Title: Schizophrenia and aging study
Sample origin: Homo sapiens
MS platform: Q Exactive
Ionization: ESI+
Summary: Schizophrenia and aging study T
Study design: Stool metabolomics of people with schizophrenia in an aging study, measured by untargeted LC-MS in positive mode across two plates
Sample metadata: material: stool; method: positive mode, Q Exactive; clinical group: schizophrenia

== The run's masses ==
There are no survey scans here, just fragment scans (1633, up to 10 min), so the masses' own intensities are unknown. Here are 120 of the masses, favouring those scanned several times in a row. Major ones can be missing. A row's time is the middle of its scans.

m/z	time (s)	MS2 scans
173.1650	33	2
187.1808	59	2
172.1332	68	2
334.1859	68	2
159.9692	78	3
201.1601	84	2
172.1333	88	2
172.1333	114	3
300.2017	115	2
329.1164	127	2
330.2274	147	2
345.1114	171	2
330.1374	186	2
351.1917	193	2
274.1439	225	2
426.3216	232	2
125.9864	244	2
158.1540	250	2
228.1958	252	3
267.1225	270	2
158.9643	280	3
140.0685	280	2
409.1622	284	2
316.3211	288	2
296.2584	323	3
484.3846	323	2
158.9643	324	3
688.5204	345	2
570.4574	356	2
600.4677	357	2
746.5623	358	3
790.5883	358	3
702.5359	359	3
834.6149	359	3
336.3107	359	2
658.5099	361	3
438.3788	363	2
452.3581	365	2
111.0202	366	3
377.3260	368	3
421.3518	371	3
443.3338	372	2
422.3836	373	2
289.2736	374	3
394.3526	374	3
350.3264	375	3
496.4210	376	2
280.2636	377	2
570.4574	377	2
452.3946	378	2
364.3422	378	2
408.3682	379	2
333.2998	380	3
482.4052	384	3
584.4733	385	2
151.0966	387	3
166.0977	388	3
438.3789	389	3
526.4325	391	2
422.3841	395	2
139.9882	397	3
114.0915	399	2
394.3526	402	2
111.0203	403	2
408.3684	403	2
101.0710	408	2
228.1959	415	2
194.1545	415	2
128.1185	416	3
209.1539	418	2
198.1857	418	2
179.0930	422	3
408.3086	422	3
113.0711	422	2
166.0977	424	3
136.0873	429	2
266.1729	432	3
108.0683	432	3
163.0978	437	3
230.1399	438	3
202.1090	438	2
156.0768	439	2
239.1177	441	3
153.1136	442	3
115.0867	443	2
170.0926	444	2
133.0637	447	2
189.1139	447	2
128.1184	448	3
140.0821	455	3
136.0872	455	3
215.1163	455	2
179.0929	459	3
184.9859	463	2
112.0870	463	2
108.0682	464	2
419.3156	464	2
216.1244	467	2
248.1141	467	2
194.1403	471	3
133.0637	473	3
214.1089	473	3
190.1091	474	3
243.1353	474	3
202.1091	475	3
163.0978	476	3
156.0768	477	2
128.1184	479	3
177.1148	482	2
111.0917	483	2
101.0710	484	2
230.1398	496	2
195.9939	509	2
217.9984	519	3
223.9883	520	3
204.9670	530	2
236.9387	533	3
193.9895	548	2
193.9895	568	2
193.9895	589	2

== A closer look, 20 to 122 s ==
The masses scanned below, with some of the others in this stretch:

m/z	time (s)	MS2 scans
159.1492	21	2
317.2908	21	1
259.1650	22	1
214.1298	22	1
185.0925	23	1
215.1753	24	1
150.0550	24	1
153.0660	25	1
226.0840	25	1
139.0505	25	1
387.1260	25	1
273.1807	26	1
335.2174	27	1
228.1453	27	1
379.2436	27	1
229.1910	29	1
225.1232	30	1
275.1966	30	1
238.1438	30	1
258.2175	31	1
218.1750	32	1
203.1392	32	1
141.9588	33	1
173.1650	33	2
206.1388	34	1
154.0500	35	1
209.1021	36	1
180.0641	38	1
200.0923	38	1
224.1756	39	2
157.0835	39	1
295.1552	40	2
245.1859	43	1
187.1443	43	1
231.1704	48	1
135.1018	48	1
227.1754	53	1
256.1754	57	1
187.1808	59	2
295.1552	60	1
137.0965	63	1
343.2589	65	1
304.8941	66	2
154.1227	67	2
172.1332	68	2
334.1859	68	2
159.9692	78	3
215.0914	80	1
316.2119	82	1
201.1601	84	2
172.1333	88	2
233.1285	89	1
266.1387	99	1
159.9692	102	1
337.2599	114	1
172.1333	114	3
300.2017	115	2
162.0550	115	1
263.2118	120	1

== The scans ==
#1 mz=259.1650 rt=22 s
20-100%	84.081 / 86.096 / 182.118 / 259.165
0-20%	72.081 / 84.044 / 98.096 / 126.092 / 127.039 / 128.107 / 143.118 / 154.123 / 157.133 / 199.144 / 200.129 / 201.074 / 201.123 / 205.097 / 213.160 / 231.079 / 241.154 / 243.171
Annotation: Ion C12H23N2O4+, likely [M+H]+ of C12H22N2O4; structure open. (p = 0.92).
Assigned peaks:
- 72.081 C4H10N+
- 84.044 C4H6NO+
- 84.081 C5H10N+
- 86.096 C5H12N+
- 98.096 C6H12N+
- 126.092 C7H12NO+
- 127.039 C6H7O3+
- 128.107 C7H14NO+
- 143.118 C7H15N2O+
- 154.123 C9H16NO+
- 157.133 C8H17N2O+
- 182.118 C10H16NO2+ (loss of C2H7NO2)
- 199.144 C10H19N2O2+ (loss of C2H4O2)
- 200.129 C10H18NO3+ (loss of C2H5NO)
- 201.123 C9H17N2O3+ (loss of C3H6O)
- 213.160 C11H21N2O2+ (loss of CH2O2)
- 241.154 C12H21N2O3+ (loss of H2O)
- 259.165 precursor
Ranked candidates for C12H22N2O4 [M+H]+:
- CC(=O)NCCCCCNC(=O)CCCC(=O)O (in silico), p=0.20
- other, p=0.80

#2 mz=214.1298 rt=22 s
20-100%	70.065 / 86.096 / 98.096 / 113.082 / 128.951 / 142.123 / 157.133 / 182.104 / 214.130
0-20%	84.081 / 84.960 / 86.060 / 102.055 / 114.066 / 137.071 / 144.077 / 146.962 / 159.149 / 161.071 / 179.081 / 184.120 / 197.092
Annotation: Ion C8H16N5O2+, likely [M+H]+ of C8H15N5O2; structure open. A better scan would help confirm this. (p = 0.91).
Assigned peaks:
- 70.065 C4H8N+
- 84.081 C5H10N+
- 86.060 C4H8NO+
- 86.096 C5H12N+
- 98.096 C6H12N+
- 102.055 C4H8NO2+
- 113.082 C4H9N4+
- 114.066 C4H8N3O+
- 137.071 C7H9N2O+ (loss of CH7N3O)
- 144.077 C5H10N3O2+ (loss of C3H6N2)
- 182.104 C7H12N5O+ (loss of CH4O)
- 184.120 C7H14N5O+ (loss of CH2O)
- 214.130 precursor

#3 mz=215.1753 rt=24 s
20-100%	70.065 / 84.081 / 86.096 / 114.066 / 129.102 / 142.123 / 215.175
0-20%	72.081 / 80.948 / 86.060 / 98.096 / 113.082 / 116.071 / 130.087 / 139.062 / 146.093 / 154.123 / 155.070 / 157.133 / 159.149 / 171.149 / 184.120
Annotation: Ion formula probably C11H23N2O2+. (p = 0.82).
Assigned peaks:
- 70.065 C4H8N+
- 72.081 C4H10N+
- 84.081 C5H10N+
- 86.060 C4H8NO+
- 86.096 C5H12N+
- 98.096 C6H12N+
- 116.071 C5H10NO2+ (loss of C6H13N)
- 129.102 C6H13N2O+ (loss of C5H10O)
- 130.087 C6H12NO2+ (loss of C5H11N)
- 142.123 C8H16NO+ (loss of C3H7NO)
- 154.123 C9H16NO+ (loss of C2H7NO)
- 157.133 C8H17N2O+ (loss of C3H6O)
- 159.149 C8H19N2O+ (loss of C3H4O)
- 171.149 C9H19N2O+ (loss of C2H4O)
- 215.175 precursor

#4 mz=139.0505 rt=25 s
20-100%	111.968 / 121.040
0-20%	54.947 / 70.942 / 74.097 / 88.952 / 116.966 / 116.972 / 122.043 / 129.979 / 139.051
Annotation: Ion C6H7N2O2+, likely [M+H]+ of C6H6N2O2; structure open. (p = 0.97).
Assigned peaks:
- 121.040 C6H5N2O+ (loss of H2O)
- 139.051 precursor
Ranked candidates for C6H6N2O2 [M+H]+:
- Urocanic acid, O=C(O)C=Cc1cnc[nH]1, p=0.37
- 2-aminonicotinic acid, Nc1ncccc1C(=O)O, p=0.14
- other, p=0.49

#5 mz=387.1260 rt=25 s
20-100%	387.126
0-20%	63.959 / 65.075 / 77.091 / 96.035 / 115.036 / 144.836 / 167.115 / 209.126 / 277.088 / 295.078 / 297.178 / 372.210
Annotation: Composition C15H24NaO10+; not identified further. A better scan would help confirm this.

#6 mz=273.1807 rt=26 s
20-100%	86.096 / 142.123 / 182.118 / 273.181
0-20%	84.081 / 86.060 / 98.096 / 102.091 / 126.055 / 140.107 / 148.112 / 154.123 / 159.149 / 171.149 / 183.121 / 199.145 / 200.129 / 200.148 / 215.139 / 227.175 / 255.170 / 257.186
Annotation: Ion C13H25N2O4+, likely [M+H]+ of C13H24N2O4; structure open. (p = 0.82). Likely class: Carboxylic acids and derivatives.
Assigned peaks:
- 84.081 C5H10N+
- 86.060 C4H8NO+
- 86.096 C5H12N+
- 98.096 C6H12N+
- 102.091 C5H12NO+
- 126.055 C6H8NO2+
- 140.107 C8H14NO+
- 142.123 C8H16NO+
- 148.112 C10H14N+
- 154.123 C9H16NO+
- 159.149 C8H19N2O+
- 171.149 C9H19N2O+
- 182.118 C10H16NO2+ (loss of C3H9NO2)
- 199.145 C10H19N2O2+ (loss of C3H6O2)
- 200.129 C10H18NO3+ (loss of C3H7NO)
- 215.139 C10H19N2O3+ (loss of C3H6O)
- 227.175 C12H23N2O2+ (loss of CH2O2)
- 255.170 C13H23N2O3+ (loss of H2O)
- 273.181 precursor
Ranked candidates for C13H24N2O4 [M+H]+:
- CCC(=O)NCCCCCNC(=O)CCCC(=O)O (in silico), p=0.20
- other, p=0.80

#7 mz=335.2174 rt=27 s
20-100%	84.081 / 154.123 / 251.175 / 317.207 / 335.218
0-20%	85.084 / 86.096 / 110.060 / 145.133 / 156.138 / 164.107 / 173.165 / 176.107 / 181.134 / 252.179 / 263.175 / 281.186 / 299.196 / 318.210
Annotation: Ion C15H31N2O6+, likely [M+H]+ of C15H30N2O6; structure open. (p = 0.96).
Assigned peaks:
- 84.081 C5H10N+
- 86.096 C5H12N+
- 110.060 C6H8NO+
- 145.133 C7H17N2O+
- 154.123 C9H16NO+
- 156.138 C9H18NO+
- 164.107 C10H14NO+
- 173.165 C9H21N2O+
- 176.107 C11H14NO+
- 181.134 C10H17N2O+
- 251.175 C14H23N2O2+
- 263.175 C15H23N2O2+
- 281.186 C15H25N2O3+ (loss of 3 H2O)
- 299.196 C15H27N2O4+ (loss of 2 H2O)
- 317.207 C15H29N2O5+ (loss of H2O)
- 335.218 precursor
Ranked candidates for C15H30N2O6 [M+H]+:
- CCCC(=O)NCCCCCNCC(=O)C(O)C(O)C(O)CO (in silico), p=0.11
- other, p=0.89

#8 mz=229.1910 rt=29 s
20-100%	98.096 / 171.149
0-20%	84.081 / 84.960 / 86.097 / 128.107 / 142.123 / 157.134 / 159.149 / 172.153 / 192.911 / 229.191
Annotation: Ion C12H25N2O2+, likely [M+H]+ of C12H24N2O2; structure open. (p = 0.96).
Assigned peaks:
- 84.081 C5H10N+
- 86.097 C5H12N+
- 98.096 C6H12N+
- 128.107 C7H14NO+
- 142.123 C8H16NO+ (loss of C4H9NO)
- 157.134 C8H17N2O+ (loss of C4H8O)
- 159.149 C8H19N2O+ (loss of C4H6O)
- 171.149 C9H19N2O+ (loss of C3H6O)
- 229.191 precursor

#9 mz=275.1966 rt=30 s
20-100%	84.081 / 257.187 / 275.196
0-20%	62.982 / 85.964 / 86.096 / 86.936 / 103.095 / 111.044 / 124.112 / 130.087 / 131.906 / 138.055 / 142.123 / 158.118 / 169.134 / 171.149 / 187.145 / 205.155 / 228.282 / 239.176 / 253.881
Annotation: Ion C13H27N2O4+, likely [M+H]+ of C13H26N2O4; structure open. (p = 0.97).
Assigned peaks:
- 84.081 C5H10N+
- 86.096 C5H12N+
- 111.044 C6H7O2+
- 124.112 C8H14N+
- 130.087 C6H12NO2+
- 138.055 C7H8NO2+
- 142.123 C8H16NO+
- 158.118 C8H16NO2+
- 169.134 C9H17N2O+
- 171.149 C9H19N2O+
- 187.145 C9H19N2O2+ (loss of C4H8O2)
- 205.155 C9H21N2O3+ (loss of C4H6O)
- 239.176 C13H23N2O2+ (loss of 2 H2O)
- 257.187 C13H25N2O3+ (loss of H2O)
- 275.196 precursor
Ranked candidates for C13H26N2O4 [M+H]+:
- CCCC(=O)NC(CCCCNCC(C)O)C(=O)O (in silico), p=0.20
- other, p=0.80

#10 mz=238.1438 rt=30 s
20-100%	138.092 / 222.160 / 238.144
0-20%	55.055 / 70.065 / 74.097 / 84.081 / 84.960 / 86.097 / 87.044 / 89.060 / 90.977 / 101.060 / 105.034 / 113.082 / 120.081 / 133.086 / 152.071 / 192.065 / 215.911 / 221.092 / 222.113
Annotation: Ion C13H20NO3+, likely [M+H]+ of C13H19NO3; structure open. A better scan would help confirm this. (p = 0.78).
Assigned peaks:
- 55.055 C4H7+
- 70.065 C4H8N+
- 74.097 C4H12N+
- 84.081 C5H10N+
- 86.097 C5H12N+
- 87.044 C4H7O2+
- 101.060 C5H9O2+
- 105.034 C7H5O+
- 120.081 C8H10N+
- 138.092 C8H12NO+
- 152.071 C8H10NO2+ (loss of C5H10O)
- 222.113 C12H16NO3+ (loss of CH4)
- 238.144 precursor
Ranked candidates for C13H19NO3 [M+H]+:
- 7-Angelylretronecine, CC=C(C)C(=O)OC1CCN2CC=C(CO)C12, p=0.19
- CC=C(C)C(=O)OC1CC2C(CO)=CCN2C1, p=0.04
- CC=C(C)C(=O)OCC1=CCN2CC(O)CC12, p=0.03
- CC=C(C)C(=O)OCC1=CCN2CCC(O)C12, p=0.03
- other, p=0.71

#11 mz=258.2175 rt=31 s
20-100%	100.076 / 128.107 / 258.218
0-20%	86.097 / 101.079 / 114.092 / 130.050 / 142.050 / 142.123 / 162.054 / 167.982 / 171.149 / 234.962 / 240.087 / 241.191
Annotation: Ion C13H28N3O2+, likely [M+H]+ of C13H27N3O2; structure open. (p = 0.84).
Assigned peaks:
- 86.097 C5H12N+
- 100.076 C5H10NO+
- 114.092 C6H12NO+
- 128.107 C7H14NO+
- 142.123 C8H16NO+
- 171.149 C9H19N2O+ (loss of C4H9NO)
- 241.191 C13H25N2O2+ (loss of NH3)
- 258.218 precursor
Ranked candidates for C13H27N3O2 [M+H]+:
- CCCC(=O)NCCCCNCCCNC(C)=O (in silico), p=0.12
- CCCC(=O)NCCCNCCCCNC(C)=O (in silico), p=0.07
- other, p=0.81

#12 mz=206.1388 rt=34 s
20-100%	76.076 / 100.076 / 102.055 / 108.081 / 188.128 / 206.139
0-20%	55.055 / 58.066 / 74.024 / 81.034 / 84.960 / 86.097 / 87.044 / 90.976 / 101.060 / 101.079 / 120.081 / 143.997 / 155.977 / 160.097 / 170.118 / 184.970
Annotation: Composition C9H20NO4+; not identified further. (p = 1.00).
Assigned peaks:
- 55.055 C4H7+
- 58.066 C3H8N+
- 74.024 C2H4NO2+
- 76.076 C3H10NO+
- 81.034 C5H5O+
- 86.097 C5H12N+
- 87.044 C4H7O2+
- 100.076 C5H10NO+
- 101.060 C5H9O2+
- 102.055 C4H8NO2+
- 108.081 C7H10N+
- 120.081 C8H10N+
- 160.097 C7H14NO3+ (loss of C2H6O)
- 170.118 C9H16NO2+ (loss of 2 H2O)
- 188.128 C9H18NO3+ (loss of H2O)
- 206.139 precursor

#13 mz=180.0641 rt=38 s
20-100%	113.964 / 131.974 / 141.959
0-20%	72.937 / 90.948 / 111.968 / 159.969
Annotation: Likely inorganic or metal-containing ion. (p = 0.80)

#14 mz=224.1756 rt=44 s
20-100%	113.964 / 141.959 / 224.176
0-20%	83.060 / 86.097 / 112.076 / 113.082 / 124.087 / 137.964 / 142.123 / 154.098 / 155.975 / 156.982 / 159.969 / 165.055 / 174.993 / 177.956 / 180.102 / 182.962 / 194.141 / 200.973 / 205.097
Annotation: Small ions: 154.098 C7H12N3O+, 142.123 C8H16NO+, 124.087 C6H10N3+, 112.076 C6H10NO+, 86.097 C5H12N+, 83.060 C4H7N2+.

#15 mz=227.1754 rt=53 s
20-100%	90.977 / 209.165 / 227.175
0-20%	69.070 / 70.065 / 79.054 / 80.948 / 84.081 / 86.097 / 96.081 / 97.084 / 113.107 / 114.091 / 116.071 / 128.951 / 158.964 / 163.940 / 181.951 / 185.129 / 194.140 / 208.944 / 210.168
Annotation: Ion formula probably C12H23N2O2+. (p = 0.77).
Assigned peaks:
- 69.070 C5H9+
- 70.065 C4H8N+
- 79.054 C6H7+
- 84.081 C5H10N+
- 86.097 C5H12N+
- 96.081 C6H10N+
- 113.107 C6H13N2+
- 114.091 C6H12NO+
- 116.071 C5H10NO2+
- 185.129 C9H17N2O2+ (loss of C3H6)
- 209.165 C12H21N2O+ (loss of H2O)
- 227.175 precursor

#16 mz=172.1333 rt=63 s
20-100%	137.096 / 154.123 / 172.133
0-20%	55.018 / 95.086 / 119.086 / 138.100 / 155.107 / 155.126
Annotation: Neutral formula C9H17NO2 ([M+H]+); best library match gabapentin, SMILES NCC1(CC(=O)O)CCCCC1.
Assigned peaks:
- 55.018 C3H3O+
- 95.086 C7H11+ (loss of C2H7NO2)
- 119.086 C9H11+ (loss of 2 H2O + NH3)
- 137.096 C9H13O+ (loss of H2O + NH3)
- 154.123 C9H16NO+ (loss of H2O)
- 155.107 C9H15O2+ (loss of NH3)
- 172.133 precursor

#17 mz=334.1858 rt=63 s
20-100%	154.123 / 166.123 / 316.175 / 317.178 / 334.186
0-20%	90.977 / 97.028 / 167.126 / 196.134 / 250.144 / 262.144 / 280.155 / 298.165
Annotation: Ion C15H28NO7+, likely [M+H]+ of C15H27NO7; structure open. (p = 0.91).
Assigned peaks:
- 97.028 C5H5O2+
- 154.123 C9H16NO+
- 166.123 C10H16NO+
- 196.134 C11H18NO2+
- 250.144 C14H20NO3+
- 262.144 C15H20NO3+
- 280.155 C15H22NO4+ (loss of 3 H2O)
- 298.165 C15H24NO5+ (loss of 2 H2O)
- 316.175 C15H26NO6+ (loss of H2O)
- 334.186 precursor

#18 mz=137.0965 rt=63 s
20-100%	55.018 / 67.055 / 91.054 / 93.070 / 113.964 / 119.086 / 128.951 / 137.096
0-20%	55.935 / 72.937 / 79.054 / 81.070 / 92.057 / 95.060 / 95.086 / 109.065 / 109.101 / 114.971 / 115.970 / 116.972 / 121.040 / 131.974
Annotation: Composition C9H13O+; not identified further. May be an in-source fragment. (p = 0.99).
Assigned peaks:
- 55.018 C3H3O+ (loss of C6H10)
- 67.055 C5H7+ (loss of C4H6O)
- 79.054 C6H7+ (loss of C3H6O)
- 81.070 C6H9+ (loss of C3H4O)
- 91.054 C7H7+ (loss of C2H6O)
- 93.070 C7H9+ (loss of C2H4O)
- 95.086 C7H11+ (loss of C2H2O)
- 109.065 C7H9O+ (loss of C2H4)
- 109.101 C8H13+ (loss of CO)
- 119.086 C9H11+ (loss of H2O)
- 137.096 precursor

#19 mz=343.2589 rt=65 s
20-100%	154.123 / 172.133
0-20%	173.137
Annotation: Appears at about the same time as scan 16, and together they fit one molecule, C9H17NO2, as [M+H]+ there and [2M+H]+ here. The ion is then C18H35N2O4+.
Assigned peaks:
- 154.123 C9H16NO+
- 172.133 C9H18NO2+

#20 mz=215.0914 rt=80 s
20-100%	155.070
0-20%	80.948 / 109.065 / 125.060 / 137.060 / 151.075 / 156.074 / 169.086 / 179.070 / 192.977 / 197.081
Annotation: Ion C10H15O5+, likely [M+H]+ of C10H14O5; structure open. (p = 0.96).
Assigned peaks:
- 109.065 C7H9O+
- 125.060 C7H9O2+ (loss of C3H6O3)
- 137.060 C8H9O2+ (loss of C2H6O3)
- 151.075 C9H11O2+ (loss of CH2O2 + H2O)
- 155.070 C8H11O3+ (loss of C2H4O2)
- 169.086 C9H13O3+ (loss of CH2O2)
- 179.070 C10H11O3+ (loss of 2 H2O)
- 197.081 C10H13O4+ (loss of H2O)

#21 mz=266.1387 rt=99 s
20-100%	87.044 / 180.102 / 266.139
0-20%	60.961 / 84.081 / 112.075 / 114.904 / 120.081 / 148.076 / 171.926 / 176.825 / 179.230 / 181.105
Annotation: Composition C14H20NO4+; not identified further. (p = 0.99).
Assigned peaks:
- 84.081 C5H10N+
- 87.044 C4H7O2+
- 112.075 C6H10NO+
- 120.081 C8H10N+
- 148.076 C9H10NO+
- 180.102 C10H14NO2+ (loss of C4H6O2)
- 266.139 precursor

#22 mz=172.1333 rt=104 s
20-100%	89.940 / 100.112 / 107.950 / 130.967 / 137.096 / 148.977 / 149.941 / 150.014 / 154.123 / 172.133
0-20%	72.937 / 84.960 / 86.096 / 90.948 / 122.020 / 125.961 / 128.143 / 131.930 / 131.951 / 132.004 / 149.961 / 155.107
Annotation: Composition C9H18NO2+; not identified further. Much of the strong signal is not assigned to this ion.

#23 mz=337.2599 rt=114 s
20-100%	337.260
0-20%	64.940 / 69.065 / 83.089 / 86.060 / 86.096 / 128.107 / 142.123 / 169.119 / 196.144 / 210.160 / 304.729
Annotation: Formula candidates: C18H33N4O2+ 0.55. Top candidate: [M+H]+ of C18H32N4O2. If C18H33N4O2+: fragment formulas: 210.160 C11H20N3O+, 196.144 C10H18N3O+, 142.123 C8H16NO+, 128.107 C7H14NO+, 86.096 C5H12N+, 86.060 C4H8NO+.

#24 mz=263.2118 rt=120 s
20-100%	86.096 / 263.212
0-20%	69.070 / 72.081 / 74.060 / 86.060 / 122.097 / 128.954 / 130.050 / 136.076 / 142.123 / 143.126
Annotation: Composition C16H27N2O+; not identified further. (p = 0.97).
Assigned peaks:
- 69.070 C5H9+
- 72.081 C4H10N+
- 74.060 C3H8NO+
- 86.060 C4H8NO+
- 86.096 C5H12N+
- 122.097 C8H12N+
- 136.076 C8H10NO+
- 142.123 C8H16NO+
- 263.212 precursor

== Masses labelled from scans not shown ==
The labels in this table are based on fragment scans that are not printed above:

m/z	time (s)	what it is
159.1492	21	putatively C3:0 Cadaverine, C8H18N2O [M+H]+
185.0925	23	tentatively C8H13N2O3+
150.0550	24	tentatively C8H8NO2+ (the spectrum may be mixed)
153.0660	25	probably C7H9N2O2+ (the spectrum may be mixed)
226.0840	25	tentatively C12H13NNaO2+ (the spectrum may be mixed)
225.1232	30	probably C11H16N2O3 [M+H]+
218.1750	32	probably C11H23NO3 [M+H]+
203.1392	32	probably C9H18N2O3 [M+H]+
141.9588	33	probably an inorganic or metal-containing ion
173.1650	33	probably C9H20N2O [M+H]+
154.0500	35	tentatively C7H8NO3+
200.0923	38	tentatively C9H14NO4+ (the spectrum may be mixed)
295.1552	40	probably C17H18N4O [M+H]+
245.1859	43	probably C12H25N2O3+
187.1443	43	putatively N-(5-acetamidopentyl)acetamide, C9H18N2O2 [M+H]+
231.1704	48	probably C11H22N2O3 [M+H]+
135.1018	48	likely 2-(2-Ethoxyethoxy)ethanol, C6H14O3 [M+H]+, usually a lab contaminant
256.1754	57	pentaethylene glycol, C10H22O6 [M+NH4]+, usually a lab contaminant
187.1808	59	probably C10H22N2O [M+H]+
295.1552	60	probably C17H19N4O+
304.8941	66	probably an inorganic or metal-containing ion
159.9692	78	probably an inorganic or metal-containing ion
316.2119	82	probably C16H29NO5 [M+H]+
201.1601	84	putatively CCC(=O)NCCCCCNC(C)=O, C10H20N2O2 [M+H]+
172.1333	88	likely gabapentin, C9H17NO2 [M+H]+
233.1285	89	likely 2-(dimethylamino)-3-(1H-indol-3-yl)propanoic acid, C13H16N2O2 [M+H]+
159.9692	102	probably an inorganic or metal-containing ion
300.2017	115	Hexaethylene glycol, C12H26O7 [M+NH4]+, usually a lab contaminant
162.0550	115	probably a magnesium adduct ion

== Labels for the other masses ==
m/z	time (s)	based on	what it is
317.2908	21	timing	probably [2M+H]+ of the molecule that gives 159.1492 (putatively C3:0 Cadaverine)
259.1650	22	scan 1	probably C12H22N2O4 [M+H]+
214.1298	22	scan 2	probably C8H15N5O2 [M+H]+
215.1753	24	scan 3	tentatively C11H23N2O2+
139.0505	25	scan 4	probably C6H6N2O2 [M+H]+
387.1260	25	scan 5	probably C15H24NaO10+
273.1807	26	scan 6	probably C13H24N2O4 [M+H]+
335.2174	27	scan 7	probably C15H30N2O6 [M+H]+
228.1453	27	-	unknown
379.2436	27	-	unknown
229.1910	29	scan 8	probably C12H24N2O2 [M+H]+
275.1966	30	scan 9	probably C13H26N2O4 [M+H]+
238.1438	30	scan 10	probably C13H19NO3 [M+H]+
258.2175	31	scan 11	probably C13H27N3O2 [M+H]+
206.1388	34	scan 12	C9H20NO4+
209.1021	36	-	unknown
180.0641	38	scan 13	probably an inorganic or metal-containing ion
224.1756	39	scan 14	unknown
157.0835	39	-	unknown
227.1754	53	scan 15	tentatively C12H23N2O2+
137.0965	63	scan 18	C9H13O+
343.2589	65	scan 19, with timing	probably [2M+H]+ of the molecule that gives 172.1332 (putatively gabapentin)
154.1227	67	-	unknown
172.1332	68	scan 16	putatively gabapentin, C9H17NO2 [M+H]+
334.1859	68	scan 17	probably C15H27NO7 [M+H]+
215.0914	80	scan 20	probably C10H14O5 [M+H]+
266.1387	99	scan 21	C14H20NO4+
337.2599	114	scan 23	unknown
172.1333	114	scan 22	probably C9H18NO2+ (the spectrum may be mixed)
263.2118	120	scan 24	C16H27N2O+

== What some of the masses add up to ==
- At 21 s, 2 masses probably come from one molecule, putatively C3:0 Cadaverine (C8H18N2O): 159.1492 [M+H]+ and 317.2908 [2M+H]+.
- At 68 s, 2 masses probably come from one molecule, putatively gabapentin (C9H17NO2): 172.1332 [M+H]+ and 343.2589 [2M+H]+.